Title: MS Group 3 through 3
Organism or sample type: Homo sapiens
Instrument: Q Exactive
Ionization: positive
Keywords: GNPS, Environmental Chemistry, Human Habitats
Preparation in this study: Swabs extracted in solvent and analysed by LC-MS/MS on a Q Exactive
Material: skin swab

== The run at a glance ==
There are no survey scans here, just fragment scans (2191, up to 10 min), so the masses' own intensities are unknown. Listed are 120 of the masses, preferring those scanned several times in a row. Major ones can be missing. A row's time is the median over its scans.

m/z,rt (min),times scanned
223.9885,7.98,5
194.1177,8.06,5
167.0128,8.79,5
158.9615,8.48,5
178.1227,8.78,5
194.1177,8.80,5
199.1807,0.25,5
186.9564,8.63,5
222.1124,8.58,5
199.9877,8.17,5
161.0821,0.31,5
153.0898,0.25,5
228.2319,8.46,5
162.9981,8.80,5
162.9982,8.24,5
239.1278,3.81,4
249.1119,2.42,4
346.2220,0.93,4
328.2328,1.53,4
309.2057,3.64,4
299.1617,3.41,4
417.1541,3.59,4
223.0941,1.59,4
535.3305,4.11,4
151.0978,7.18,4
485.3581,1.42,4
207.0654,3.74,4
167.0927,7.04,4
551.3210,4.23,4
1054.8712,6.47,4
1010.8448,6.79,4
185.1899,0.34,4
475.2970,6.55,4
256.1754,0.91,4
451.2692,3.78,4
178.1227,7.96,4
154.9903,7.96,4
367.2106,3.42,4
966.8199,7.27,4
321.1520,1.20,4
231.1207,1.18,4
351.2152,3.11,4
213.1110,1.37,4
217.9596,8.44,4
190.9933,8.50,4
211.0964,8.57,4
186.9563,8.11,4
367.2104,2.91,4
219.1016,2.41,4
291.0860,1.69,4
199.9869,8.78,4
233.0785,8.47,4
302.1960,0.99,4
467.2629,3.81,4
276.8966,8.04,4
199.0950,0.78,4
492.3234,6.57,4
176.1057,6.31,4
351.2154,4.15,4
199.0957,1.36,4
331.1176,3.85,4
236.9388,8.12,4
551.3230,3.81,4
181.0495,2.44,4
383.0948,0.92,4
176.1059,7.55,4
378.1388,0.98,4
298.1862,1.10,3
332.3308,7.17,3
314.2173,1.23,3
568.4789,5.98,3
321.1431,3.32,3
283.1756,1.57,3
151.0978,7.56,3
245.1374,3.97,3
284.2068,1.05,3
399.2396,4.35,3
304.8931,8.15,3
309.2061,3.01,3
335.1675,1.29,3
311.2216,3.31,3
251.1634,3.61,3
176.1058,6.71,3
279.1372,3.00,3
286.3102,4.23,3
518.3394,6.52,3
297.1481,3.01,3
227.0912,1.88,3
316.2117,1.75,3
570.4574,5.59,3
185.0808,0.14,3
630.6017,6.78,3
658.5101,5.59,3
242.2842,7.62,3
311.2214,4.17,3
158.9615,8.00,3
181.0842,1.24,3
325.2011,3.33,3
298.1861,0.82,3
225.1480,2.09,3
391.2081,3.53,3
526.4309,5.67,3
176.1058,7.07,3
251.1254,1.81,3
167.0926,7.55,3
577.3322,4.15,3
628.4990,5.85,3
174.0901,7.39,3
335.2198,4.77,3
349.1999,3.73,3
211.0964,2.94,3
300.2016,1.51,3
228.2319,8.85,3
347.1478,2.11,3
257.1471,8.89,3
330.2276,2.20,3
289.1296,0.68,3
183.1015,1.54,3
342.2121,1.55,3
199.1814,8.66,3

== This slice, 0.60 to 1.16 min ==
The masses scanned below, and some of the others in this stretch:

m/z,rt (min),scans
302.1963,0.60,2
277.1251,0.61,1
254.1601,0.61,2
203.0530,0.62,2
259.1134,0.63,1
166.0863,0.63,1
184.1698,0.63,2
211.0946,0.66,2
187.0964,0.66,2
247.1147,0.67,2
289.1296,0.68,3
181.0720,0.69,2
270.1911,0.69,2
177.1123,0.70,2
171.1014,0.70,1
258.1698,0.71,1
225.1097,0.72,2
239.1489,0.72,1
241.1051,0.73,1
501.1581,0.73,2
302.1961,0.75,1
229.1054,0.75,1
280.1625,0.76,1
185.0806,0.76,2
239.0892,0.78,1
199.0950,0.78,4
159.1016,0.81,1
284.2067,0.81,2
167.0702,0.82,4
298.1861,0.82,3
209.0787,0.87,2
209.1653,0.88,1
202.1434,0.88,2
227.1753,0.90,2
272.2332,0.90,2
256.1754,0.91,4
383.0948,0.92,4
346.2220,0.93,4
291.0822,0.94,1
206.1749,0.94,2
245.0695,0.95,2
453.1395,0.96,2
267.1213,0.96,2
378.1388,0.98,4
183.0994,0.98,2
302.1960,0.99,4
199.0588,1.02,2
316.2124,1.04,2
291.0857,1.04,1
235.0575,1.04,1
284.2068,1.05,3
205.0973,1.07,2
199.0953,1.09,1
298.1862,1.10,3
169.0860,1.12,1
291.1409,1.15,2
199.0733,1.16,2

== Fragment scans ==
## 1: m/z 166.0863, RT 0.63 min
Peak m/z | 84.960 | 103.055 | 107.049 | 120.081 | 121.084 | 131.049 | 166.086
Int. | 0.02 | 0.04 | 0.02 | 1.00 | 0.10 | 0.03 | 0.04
Composition C9H12NO2+; not identified further. Class: Carboxylic acids and derivatives.
Peak formulas, by exact mass: 166.086 precursor | 120.081 C8H10N+ loss of CH2O2

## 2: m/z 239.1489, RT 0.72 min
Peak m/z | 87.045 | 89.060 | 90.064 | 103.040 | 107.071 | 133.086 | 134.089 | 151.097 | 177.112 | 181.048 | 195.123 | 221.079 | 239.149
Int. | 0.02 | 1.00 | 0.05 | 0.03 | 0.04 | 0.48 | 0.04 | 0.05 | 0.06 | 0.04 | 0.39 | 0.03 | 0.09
Composition C10H23O6+; not identified further. Class: Organooxygen compounds. May be an in-source fragment.
Peak formulas, by exact mass: 239.149 precursor | 195.123 C8H19O5+ loss of C2H4O | 177.112 C8H17O4+ loss of C2H6O2 | 151.097 C6H15O4+ loss of C4H8O2 | 89.060 C4H9O2+

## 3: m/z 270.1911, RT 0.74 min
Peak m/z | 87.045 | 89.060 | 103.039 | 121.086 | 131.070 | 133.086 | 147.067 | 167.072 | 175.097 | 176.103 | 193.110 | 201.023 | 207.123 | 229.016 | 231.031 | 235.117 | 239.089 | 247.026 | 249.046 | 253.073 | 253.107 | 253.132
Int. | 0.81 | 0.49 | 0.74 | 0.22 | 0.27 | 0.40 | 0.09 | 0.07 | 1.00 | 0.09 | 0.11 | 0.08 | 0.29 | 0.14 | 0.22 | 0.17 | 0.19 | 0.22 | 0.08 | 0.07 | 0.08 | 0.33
Likely formula C11H24O6 ([M+NH4]+, ion C11H28NO6+). A better scan would help confirm this.
Peak formulas, by exact mass: 207.123 C9H19O5+ | 175.097 C8H15O4+ | 131.070 C6H11O3+ | 121.086 C5H13O3+ | 103.039 C4H7O3+ | 89.060 C4H9O2+ | 87.045 C4H7O2+

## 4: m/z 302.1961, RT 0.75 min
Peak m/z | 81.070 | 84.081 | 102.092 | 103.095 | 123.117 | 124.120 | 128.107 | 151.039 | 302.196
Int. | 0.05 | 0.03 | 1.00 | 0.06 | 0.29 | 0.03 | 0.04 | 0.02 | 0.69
Tentatively CC1(C)CC(OC(=O)CCC(=O)O)CC(C)(C)N1CCO (C15H27NO5, [M+H]+).
Peak formulas, by exact mass: 302.196 precursor | 123.117 C9H15+ | 102.092 C5H12NO+ | 81.070 C6H9+
Candidates for C15H27NO5 [M+H]+, with the chance of each: CC1(C)CC(OC(=O)CCC(=O)O)CC(C)(C)N1CCO (0.66) | CC1(C)CC(O)CC(C)(C)N1CCOC(=O)CCC(=O)O (0.05) | CCON1C(C)(C)CC(OC(=O)CCC(=O)O)CC1(C)C (0.04) | CC(O)N1C(C)(C)CC(OC(=O)CCC(=O)O)CC1(C)C (0.03) | other (0.22)

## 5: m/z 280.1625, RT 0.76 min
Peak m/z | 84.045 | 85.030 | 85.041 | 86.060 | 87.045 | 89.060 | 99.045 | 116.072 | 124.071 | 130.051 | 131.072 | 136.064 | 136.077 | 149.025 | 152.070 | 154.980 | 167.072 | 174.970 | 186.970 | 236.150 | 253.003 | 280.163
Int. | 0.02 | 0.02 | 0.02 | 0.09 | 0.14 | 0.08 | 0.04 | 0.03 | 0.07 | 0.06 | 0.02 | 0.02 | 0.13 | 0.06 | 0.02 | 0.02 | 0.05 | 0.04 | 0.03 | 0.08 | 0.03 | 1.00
By mass alone: 89.060 C4H9O2+, 87.045 C4H7O2+, 86.060 C4H8NO+.

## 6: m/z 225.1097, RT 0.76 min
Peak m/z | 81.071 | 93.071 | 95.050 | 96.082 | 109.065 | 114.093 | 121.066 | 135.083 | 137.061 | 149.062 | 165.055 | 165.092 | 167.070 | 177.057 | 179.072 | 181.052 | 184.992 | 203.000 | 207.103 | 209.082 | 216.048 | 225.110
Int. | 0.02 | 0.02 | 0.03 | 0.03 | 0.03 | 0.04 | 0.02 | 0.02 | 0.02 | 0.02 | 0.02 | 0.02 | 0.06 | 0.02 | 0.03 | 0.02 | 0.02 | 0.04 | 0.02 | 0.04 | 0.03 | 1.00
Best ion formula, uncertain: C10H18NaO4+. A better scan would help confirm this.

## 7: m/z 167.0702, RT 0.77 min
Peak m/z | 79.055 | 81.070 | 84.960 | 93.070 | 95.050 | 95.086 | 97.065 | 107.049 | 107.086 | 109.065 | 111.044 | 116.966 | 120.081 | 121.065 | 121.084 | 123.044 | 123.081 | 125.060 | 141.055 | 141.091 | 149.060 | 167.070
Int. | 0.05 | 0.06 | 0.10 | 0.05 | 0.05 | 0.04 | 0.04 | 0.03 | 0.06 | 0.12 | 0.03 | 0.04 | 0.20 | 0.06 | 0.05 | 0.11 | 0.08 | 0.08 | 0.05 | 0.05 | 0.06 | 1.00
Precursor loses H2O to 149.060, C2H2O to 125.060, CO2 to 123.081, CH2O2 to 121.065. By mass alone: 125.060 C7H9O2+, 123.081 C8H11O+, 123.044 C7H7O2+, 121.065 C8H9O+, 111.044 C6H7O2+, 109.065 C7H9O+, 107.086 C8H11+, 107.049 C7H7O+, 97.065 C6H9O+, 95.086 C7H11+, 95.050 C6H7O+, 93.070 C7H9+, 81.070 C6H9+, 79.055 C6H7+.

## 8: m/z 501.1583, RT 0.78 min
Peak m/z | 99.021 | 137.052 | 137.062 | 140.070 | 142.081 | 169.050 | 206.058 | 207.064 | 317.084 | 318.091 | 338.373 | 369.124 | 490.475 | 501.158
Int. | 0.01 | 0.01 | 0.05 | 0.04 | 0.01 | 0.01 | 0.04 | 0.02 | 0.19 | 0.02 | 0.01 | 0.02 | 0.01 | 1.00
[M+Na]+ of C20H30O13; a weak lead is COc1cc(OC)c(OC2OC(COC3OCC(O)(CO)C3O)C(O)C(O)C2O)c(OC)c1 or something close to it. Class: Organooxygen compounds.
Peak formulas, by exact mass: 501.158 precursor | 317.084 C11H18NaO9+ | 206.058 C11H10O4+• | 169.050 C8H9O4+

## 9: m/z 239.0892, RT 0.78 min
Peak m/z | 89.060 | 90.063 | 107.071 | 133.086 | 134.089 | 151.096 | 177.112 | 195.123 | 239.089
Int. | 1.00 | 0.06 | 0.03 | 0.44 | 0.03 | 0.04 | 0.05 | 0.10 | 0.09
Composition C10H16NaO5+; not identified further. Another ion of the same compound would help confirm this.
Peak formulas, by exact mass: 239.089 precursor | 89.060 C4H9O2+

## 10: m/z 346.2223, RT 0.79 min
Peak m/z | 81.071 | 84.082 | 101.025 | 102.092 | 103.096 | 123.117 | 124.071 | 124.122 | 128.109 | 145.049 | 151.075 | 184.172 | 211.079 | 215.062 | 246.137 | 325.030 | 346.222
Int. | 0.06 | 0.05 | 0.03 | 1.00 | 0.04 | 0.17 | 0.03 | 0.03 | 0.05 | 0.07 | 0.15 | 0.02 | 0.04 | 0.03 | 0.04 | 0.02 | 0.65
Best ion formula, uncertain: C17H32NO6+. The call may need more than this one scan.
Peak formulas, by exact mass: 346.222 precursor | 151.075 C9H11O2+ | 145.049 C6H9O4+ | 123.117 C9H15+ | 102.092 C5H12NO+ | 81.071 C6H9+
Candidates for C17H31NO6 [M+H]+, with the chance of each: CC1(C)CC(O)CC(C)(C)N1CCOC(=O)CCC(=O)OCCO (in silico) (0.12) | COC(=O)CC(OCCN1C(C)(C)CC(O)CC1(C)C)C(=O)OC (0.04) | other (0.84)

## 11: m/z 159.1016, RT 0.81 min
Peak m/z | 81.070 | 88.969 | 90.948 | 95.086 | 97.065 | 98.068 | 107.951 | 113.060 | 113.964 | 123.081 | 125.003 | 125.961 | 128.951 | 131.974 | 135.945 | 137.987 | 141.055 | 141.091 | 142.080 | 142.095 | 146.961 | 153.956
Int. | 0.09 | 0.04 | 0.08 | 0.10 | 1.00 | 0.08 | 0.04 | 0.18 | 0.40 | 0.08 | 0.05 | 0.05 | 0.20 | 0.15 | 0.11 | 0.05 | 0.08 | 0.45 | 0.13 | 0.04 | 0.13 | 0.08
Likely formula C8H14O3 ([M+H]+, ion C8H15O3+).
Peak formulas, by exact mass: 141.091 C8H13O2+ loss of H2O | 123.081 C8H11O+ loss of 2 H2O | 113.060 C6H9O2+ loss of C2H6O | 97.065 C6H9O+ loss of C2H6O2 | 95.086 C7H11+ loss of CH2O2 + H2O | 81.070 C6H9+ loss of C2H6O3

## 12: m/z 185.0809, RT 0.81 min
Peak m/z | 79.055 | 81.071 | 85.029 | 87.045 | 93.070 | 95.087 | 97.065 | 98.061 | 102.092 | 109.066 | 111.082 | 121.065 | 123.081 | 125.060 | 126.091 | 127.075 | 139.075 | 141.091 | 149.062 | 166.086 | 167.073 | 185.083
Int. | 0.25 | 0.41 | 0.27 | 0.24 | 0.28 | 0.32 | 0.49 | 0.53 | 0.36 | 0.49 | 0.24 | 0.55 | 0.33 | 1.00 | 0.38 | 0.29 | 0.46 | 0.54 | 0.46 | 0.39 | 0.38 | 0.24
Likely formula C9H12O4 ([M+H]+, ion C9H13O4+).

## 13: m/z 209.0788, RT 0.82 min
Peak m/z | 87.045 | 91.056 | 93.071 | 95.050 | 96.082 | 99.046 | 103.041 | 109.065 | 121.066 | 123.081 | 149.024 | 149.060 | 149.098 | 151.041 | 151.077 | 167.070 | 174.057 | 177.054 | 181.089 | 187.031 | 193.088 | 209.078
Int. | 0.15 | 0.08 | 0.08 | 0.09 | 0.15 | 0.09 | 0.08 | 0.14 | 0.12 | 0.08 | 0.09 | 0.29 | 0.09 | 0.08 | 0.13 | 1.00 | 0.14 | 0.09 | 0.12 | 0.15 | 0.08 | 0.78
Best ion formula, uncertain: C9H14NaO4+. A better scan would help confirm this.
Peak formulas, by exact mass: 209.078 precursor | 167.070 C9H11O3+ | 149.060 C9H9O2+ | 123.081 C8H11O+ loss of CH3NaO3 | 109.065 C7H9O+ | 95.050 C6H7O+ | 87.045 C4H7O2+

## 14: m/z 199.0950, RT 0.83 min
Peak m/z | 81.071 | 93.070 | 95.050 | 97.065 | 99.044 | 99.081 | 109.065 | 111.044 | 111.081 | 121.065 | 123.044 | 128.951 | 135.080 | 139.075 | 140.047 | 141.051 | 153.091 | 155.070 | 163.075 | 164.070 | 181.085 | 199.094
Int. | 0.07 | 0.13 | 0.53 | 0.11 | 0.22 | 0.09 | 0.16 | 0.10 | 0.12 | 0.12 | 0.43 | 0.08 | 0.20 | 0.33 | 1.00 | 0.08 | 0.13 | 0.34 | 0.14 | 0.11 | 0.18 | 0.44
Precursor loses H2O to 181.085, 2 H2O to 163.075, CH2O2 to 153.091. By mass alone: 123.044 C7H7O2+, 121.065 C8H9O+, 111.081 C7H11O+, 111.044 C6H7O2+, 109.065 C7H9O+, 99.081 C6H11O+, 99.044 C5H7O2+, 95.050 C6H7O+, 93.070 C7H9+.

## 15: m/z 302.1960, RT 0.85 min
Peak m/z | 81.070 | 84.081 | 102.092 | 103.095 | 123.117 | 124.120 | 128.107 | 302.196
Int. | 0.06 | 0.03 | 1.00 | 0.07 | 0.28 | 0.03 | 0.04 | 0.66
Tentatively CC1(C)CC(OC(=O)CCC(=O)O)CC(C)(C)N1CCO (C15H27NO5, [M+H]+).
Peak formulas, by exact mass: 302.196 precursor | 123.117 C9H15+ | 102.092 C5H12NO+ | 81.070 C6H9+
Candidates for C15H27NO5 [M+H]+, with the chance of each: CC1(C)CC(OC(=O)CCC(=O)O)CC(C)(C)N1CCO (0.66) | CC1(C)CC(O)CC(C)(C)N1CCOC(=O)CCC(=O)O (0.05) | CCON1C(C)(C)CC(OC(=O)CCC(=O)O)CC1(C)C (0.04) | CC(O)N1C(C)(C)CC(OC(=O)CCC(=O)O)CC1(C)C (0.03) | other (0.22)

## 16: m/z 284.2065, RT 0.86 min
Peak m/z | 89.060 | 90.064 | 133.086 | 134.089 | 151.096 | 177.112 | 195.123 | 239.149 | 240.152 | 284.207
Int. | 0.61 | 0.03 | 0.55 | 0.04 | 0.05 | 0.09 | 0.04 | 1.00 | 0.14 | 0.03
Tentatively 3,6,9,12,15-Pentaoxaheptadecan-1-ol, CCOCCOCCOCCOCCOCCO (C12H26O6, [M+NH4]+). Class: Organooxygen compounds.
Peak formulas, by exact mass: 284.207 precursor | 239.149 C10H23O6+ loss of C2H7N | 151.096 C6H15O4+ | 89.060 C4H9O2+
Candidates for C12H26O6 [M+NH4]+, with the chance of each: 3,6,9,12,15-Pentaoxaheptadecan-1-ol, CCOCCOCCOCCOCCOCCO (0.55) | other (0.45)

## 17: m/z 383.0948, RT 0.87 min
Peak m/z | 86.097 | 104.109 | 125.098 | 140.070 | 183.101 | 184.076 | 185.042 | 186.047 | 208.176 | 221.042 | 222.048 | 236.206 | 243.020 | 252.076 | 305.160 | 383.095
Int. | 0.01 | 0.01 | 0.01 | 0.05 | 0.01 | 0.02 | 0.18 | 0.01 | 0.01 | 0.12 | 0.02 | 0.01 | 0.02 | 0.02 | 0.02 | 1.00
Likely formula C15H20O10 ([M+Na]+, ion C15H20NaO10+).
Peak formulas, by exact mass: 383.095 precursor | 221.042 C9H10NaO5+ | 185.042 C6H10NaO5+ | 183.101 C10H15O3+
Candidates for C15H20O10 [M+Na]+, with the chance of each: Benzoic acid + 1O, 2MeO, O-Hex, COc1cc(C(=O)OC2OC(CO)C(O)C(O)C2O)cc(OC)c1O (0.11) | Glucosyringic acid, COc1cc(C(=O)O)cc(OC)c1OC1OC(CO)C(O)C(O)C1O (0.10) | COc1cc(C(=O)OC2OC(CO)C(O)C(O)C2O)cc(O)c1OC (0.06) | other (0.73)

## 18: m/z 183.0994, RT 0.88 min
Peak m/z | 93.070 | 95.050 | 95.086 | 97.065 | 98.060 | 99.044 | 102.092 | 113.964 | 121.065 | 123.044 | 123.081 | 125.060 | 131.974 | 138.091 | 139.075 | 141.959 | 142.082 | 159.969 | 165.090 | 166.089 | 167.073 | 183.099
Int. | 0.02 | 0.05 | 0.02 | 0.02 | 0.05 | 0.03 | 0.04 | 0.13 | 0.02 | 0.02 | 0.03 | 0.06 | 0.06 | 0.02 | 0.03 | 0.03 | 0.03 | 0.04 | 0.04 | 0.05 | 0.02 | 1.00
Precursor loses H2O to 165.090. By mass alone: 125.060 C7H9O2+, 123.044 C7H7O2+, 102.092 C5H12NO+.

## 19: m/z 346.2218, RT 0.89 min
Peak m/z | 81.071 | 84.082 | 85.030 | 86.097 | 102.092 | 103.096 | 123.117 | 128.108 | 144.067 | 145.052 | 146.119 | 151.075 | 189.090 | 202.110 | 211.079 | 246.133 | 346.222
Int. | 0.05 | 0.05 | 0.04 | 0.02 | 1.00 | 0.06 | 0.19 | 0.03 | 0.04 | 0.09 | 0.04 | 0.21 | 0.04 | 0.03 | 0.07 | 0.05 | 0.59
Likely formula C17H31NO6 ([M+H]+, ion C17H32NO6+). A better scan would help confirm this.
Peak formulas, by exact mass: 346.222 precursor | 246.133 C11H20NO5+ | 151.075 C9H11O2+ | 123.117 C9H15+ | 102.092 C5H12NO+
Candidates for C17H31NO6 [M+H]+, with the chance of each: CC1(C)CC(OC(=O)CCC(=O)OCCO)CC(C)(C)N1CCO (in silico) (0.14) | CC1(C)CC(OCCOC(=O)CCC(=O)O)CC(C)(C)N1CCO (in silico) (0.05) | other (0.81)

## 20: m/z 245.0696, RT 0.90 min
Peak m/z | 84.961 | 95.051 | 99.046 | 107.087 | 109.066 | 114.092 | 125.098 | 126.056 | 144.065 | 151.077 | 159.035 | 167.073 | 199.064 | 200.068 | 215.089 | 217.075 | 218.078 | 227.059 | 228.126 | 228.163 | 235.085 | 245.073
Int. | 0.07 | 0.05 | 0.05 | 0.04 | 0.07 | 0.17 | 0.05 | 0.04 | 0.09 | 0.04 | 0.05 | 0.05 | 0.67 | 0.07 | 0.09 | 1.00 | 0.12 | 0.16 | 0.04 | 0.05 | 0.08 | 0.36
Reads as metal adduct ion.

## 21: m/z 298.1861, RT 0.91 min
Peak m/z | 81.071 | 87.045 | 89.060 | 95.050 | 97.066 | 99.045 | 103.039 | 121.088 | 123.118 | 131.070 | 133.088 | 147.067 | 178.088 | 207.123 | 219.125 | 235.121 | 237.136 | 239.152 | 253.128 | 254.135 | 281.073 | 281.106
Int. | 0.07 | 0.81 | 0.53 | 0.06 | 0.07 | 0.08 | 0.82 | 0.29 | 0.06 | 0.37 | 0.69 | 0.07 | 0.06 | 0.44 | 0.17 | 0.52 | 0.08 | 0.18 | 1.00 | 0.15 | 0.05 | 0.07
Best ion formula, uncertain: C12H28NO7+.
Peak formulas, by exact mass: 253.128 C10H21O7+ loss of C2H7N | 207.123 C9H19O5+ loss of C3H9NO2 | 131.070 C6H11O3+ | 103.039 C4H7O3+ | 89.060 C4H9O2+ | 87.045 C4H7O2+

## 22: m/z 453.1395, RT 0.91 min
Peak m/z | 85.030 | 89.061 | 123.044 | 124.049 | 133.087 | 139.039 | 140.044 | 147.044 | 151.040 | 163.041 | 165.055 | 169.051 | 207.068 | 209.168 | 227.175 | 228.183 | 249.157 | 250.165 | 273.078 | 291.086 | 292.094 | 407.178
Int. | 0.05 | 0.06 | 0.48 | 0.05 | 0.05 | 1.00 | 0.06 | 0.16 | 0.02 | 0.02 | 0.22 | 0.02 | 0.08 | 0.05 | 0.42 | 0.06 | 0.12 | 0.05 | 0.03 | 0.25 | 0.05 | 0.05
[M+H]+ of C21H24O11; a weak lead is Catechin-5-O-glucoside, OCC1OC(Oc2cc(O)cc3c2CC(O)C(c2ccc(O)c(O)c2)O3)C(O)C(O)C1O or something close to it. Class: Flavonoids.
Peak formulas, by exact mass: 291.086 C15H15O6+ | 165.055 C9H9O3+ | 147.044 C9H7O2+ | 139.039 C7H7O3+ | 123.044 C7H7O2+
Candidates for C21H24O11 [M+H]+, with the chance of each: Catechin-5-O-glucoside, OCC1OC(Oc2cc(O)cc3c2CC(O)C(c2ccc(O)c(O)c2)O3)C(O)C(O)C1O (0.20) | Catechin 7-O-glucopyranoside, OCC1OC(Oc2cc(O)c3c(c2)OC(c2ccc(O)c(O)c2)C(O)C3)C(O)C(O)C1O (0.18) | Catechin 3-O-glucose, OCC1OC(OC2Cc3c(O)cc(O)cc3OC2c2ccc(O)c(O)c2)C(O)C(O)C1O (0.08) | OCC1OC(CO)(OC2Cc3c(O)cc(O)cc3OC2c2ccc(O)c(O)c2)C(O)C1O (0.05) | Catechin 3'-glucoside, OCC1OC(Oc2cc(C3Oc4cc(O)cc(O)c4CC3O)ccc2O)C(O)C(O)C1O (0.05) | other (0.44)

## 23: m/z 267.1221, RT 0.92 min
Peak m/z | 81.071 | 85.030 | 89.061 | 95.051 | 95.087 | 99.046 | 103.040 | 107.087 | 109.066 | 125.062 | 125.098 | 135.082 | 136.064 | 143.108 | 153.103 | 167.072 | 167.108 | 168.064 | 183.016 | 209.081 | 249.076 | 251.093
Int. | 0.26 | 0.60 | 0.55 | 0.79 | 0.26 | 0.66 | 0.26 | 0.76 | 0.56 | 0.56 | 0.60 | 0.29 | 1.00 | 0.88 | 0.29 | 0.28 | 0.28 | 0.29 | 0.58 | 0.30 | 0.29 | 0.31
No annotation.

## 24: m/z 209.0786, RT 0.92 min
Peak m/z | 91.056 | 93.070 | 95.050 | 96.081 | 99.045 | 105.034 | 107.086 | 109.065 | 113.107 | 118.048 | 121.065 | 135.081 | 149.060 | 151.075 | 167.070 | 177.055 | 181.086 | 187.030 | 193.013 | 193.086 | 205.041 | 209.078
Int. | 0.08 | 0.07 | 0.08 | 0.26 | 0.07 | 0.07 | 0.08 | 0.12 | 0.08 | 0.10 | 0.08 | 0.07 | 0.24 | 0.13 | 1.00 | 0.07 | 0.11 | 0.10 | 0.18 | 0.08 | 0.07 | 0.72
Best ion formula, uncertain: C9H14NaO4+. A better scan would help confirm this.
Peak formulas, by exact mass: 209.078 precursor | 167.070 C9H11O3+ | 151.075 C9H11O2+ | 149.060 C9H9O2+ | 135.081 C9H11O+ | 121.065 C8H9O+ | 109.065 C7H9O+ | 107.086 C8H11+ | 105.034 C7H5O+ | 99.045 C5H7O2+ | 95.050 C6H7O+ | 93.070 C7H9+

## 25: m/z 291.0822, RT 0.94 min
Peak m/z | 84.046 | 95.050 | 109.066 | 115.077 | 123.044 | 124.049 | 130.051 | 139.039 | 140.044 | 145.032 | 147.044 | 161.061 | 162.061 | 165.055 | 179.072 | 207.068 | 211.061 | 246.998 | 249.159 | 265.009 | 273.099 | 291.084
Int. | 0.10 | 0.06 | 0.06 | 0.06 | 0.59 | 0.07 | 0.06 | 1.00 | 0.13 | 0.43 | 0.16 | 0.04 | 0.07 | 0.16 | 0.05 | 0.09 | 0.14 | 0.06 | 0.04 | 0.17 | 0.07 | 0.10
By mass alone: 139.039 C7H7O3+, 123.044 C7H7O2+.

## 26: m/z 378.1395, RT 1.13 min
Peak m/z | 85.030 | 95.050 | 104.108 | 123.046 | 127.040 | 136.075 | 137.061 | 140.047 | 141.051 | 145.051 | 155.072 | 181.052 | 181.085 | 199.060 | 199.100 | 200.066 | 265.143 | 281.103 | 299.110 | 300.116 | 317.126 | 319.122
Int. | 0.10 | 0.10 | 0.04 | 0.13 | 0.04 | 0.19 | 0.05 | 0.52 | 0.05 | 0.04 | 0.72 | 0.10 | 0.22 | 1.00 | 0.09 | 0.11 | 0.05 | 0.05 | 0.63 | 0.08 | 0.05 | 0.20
This mass peaks at the same time as that of scan 17, and together they fit one molecule, C15H20O10, as [M+Na]+ there and [M+NH4]+ here. That would make the ion C15H24NO10+.
Peak formulas, by exact mass: 281.103 C14H17O6+ | 199.060 C9H11O5+ | 181.085 C10H13O3+ | 155.072 C11H9N+• | 140.047 C7H8O3+• | 137.061 C8H9O2+

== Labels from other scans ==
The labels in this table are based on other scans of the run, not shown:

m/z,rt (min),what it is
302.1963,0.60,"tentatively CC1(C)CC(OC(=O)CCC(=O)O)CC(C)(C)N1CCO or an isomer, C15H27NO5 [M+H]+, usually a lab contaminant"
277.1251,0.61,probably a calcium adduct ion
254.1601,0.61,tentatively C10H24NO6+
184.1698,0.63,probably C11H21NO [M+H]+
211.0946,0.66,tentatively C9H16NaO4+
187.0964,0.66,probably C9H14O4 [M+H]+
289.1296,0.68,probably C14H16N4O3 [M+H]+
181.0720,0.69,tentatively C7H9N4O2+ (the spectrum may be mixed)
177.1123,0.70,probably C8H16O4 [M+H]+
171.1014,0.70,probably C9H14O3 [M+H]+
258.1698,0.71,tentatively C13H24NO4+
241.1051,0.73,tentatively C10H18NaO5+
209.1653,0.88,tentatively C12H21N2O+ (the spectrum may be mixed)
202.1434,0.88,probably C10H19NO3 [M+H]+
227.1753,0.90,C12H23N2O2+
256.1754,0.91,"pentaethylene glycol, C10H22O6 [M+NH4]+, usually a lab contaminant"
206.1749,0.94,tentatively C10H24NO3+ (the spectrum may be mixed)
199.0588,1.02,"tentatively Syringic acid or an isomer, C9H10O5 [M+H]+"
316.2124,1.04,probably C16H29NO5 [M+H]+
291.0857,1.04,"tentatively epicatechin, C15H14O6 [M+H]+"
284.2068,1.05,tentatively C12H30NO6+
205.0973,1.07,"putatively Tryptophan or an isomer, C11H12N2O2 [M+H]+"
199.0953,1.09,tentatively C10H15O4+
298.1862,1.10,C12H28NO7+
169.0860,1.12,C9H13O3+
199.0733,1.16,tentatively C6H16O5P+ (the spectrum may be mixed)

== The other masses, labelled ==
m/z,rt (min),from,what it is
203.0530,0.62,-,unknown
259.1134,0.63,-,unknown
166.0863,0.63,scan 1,C9H12NO2+
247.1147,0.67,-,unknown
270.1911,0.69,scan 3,probably C11H24O6 [M+NH4]+
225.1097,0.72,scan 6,tentatively C10H18NaO4+
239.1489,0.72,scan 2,C10H23O6+
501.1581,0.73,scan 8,"tentatively COc1cc(OC)c(OC2OC(COC3OCC(O)(CO)C3O)C(O)C(O)C2O)c(OC)c1 or an isomer, C20H30O13 [M+Na]+"
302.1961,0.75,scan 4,"tentatively CC1(C)CC(OC(=O)CCC(=O)O)CC(C)(C)N1CCO, C15H27NO5 [M+H]+, usually a lab contaminant"
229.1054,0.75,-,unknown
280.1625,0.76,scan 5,unknown
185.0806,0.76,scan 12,probably C9H12O4 [M+H]+
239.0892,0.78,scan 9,probably C10H16NaO5+
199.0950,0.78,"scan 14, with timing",probably [M+Na]+ of the molecule that gives 177.1123 (C8H16O4)
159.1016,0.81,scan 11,probably C8H14O3 [M+H]+
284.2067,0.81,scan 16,"tentatively 3,6,9,12,15-Pentaoxaheptadecan-1-ol, C12H26O6 [M+NH4]+, usually a lab contaminant"
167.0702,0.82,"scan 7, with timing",probably [M+H-H2O]+ of the molecule that gives 185.0806 (C9H12O4)
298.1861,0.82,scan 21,tentatively C12H28NO7+
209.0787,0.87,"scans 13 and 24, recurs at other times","tentatively C9H14NaO4+ (perhaps background, or a peak's tail)"
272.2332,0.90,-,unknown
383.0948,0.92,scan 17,probably C15H20O10 [M+Na]+
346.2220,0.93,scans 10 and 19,probably C17H31NO6 [M+H]+
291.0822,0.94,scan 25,unknown
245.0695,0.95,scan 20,probably a metal adduct ion
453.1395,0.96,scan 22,"tentatively Catechin-5-O-glucoside or an isomer, C21H24O11 [M+H]+"
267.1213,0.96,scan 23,unknown
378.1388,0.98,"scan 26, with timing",probably [M+NH4]+ of the molecule that gives 383.0948 (C15H20O10)
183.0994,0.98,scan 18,unknown
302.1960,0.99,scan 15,"tentatively CC1(C)CC(OC(=O)CCC(=O)O)CC(C)(C)N1CCO, C15H27NO5 [M+H]+, usually a lab contaminant"
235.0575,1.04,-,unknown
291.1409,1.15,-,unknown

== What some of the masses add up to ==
- At 0.70 min, 2 masses probably come from one molecule, C8H16O4: 177.1123 [M+H]+ and 199.0950 [M+Na]+.
- At 0.76 min, 2 masses probably come from one molecule, C9H12O4: 185.0806 [M+H]+ and 167.0702 [M+H-H2O]+.
- At 0.92 min, 2 masses probably come from one molecule, C15H20O10: 383.0948 [M+Na]+ and 378.1388 [M+NH4]+.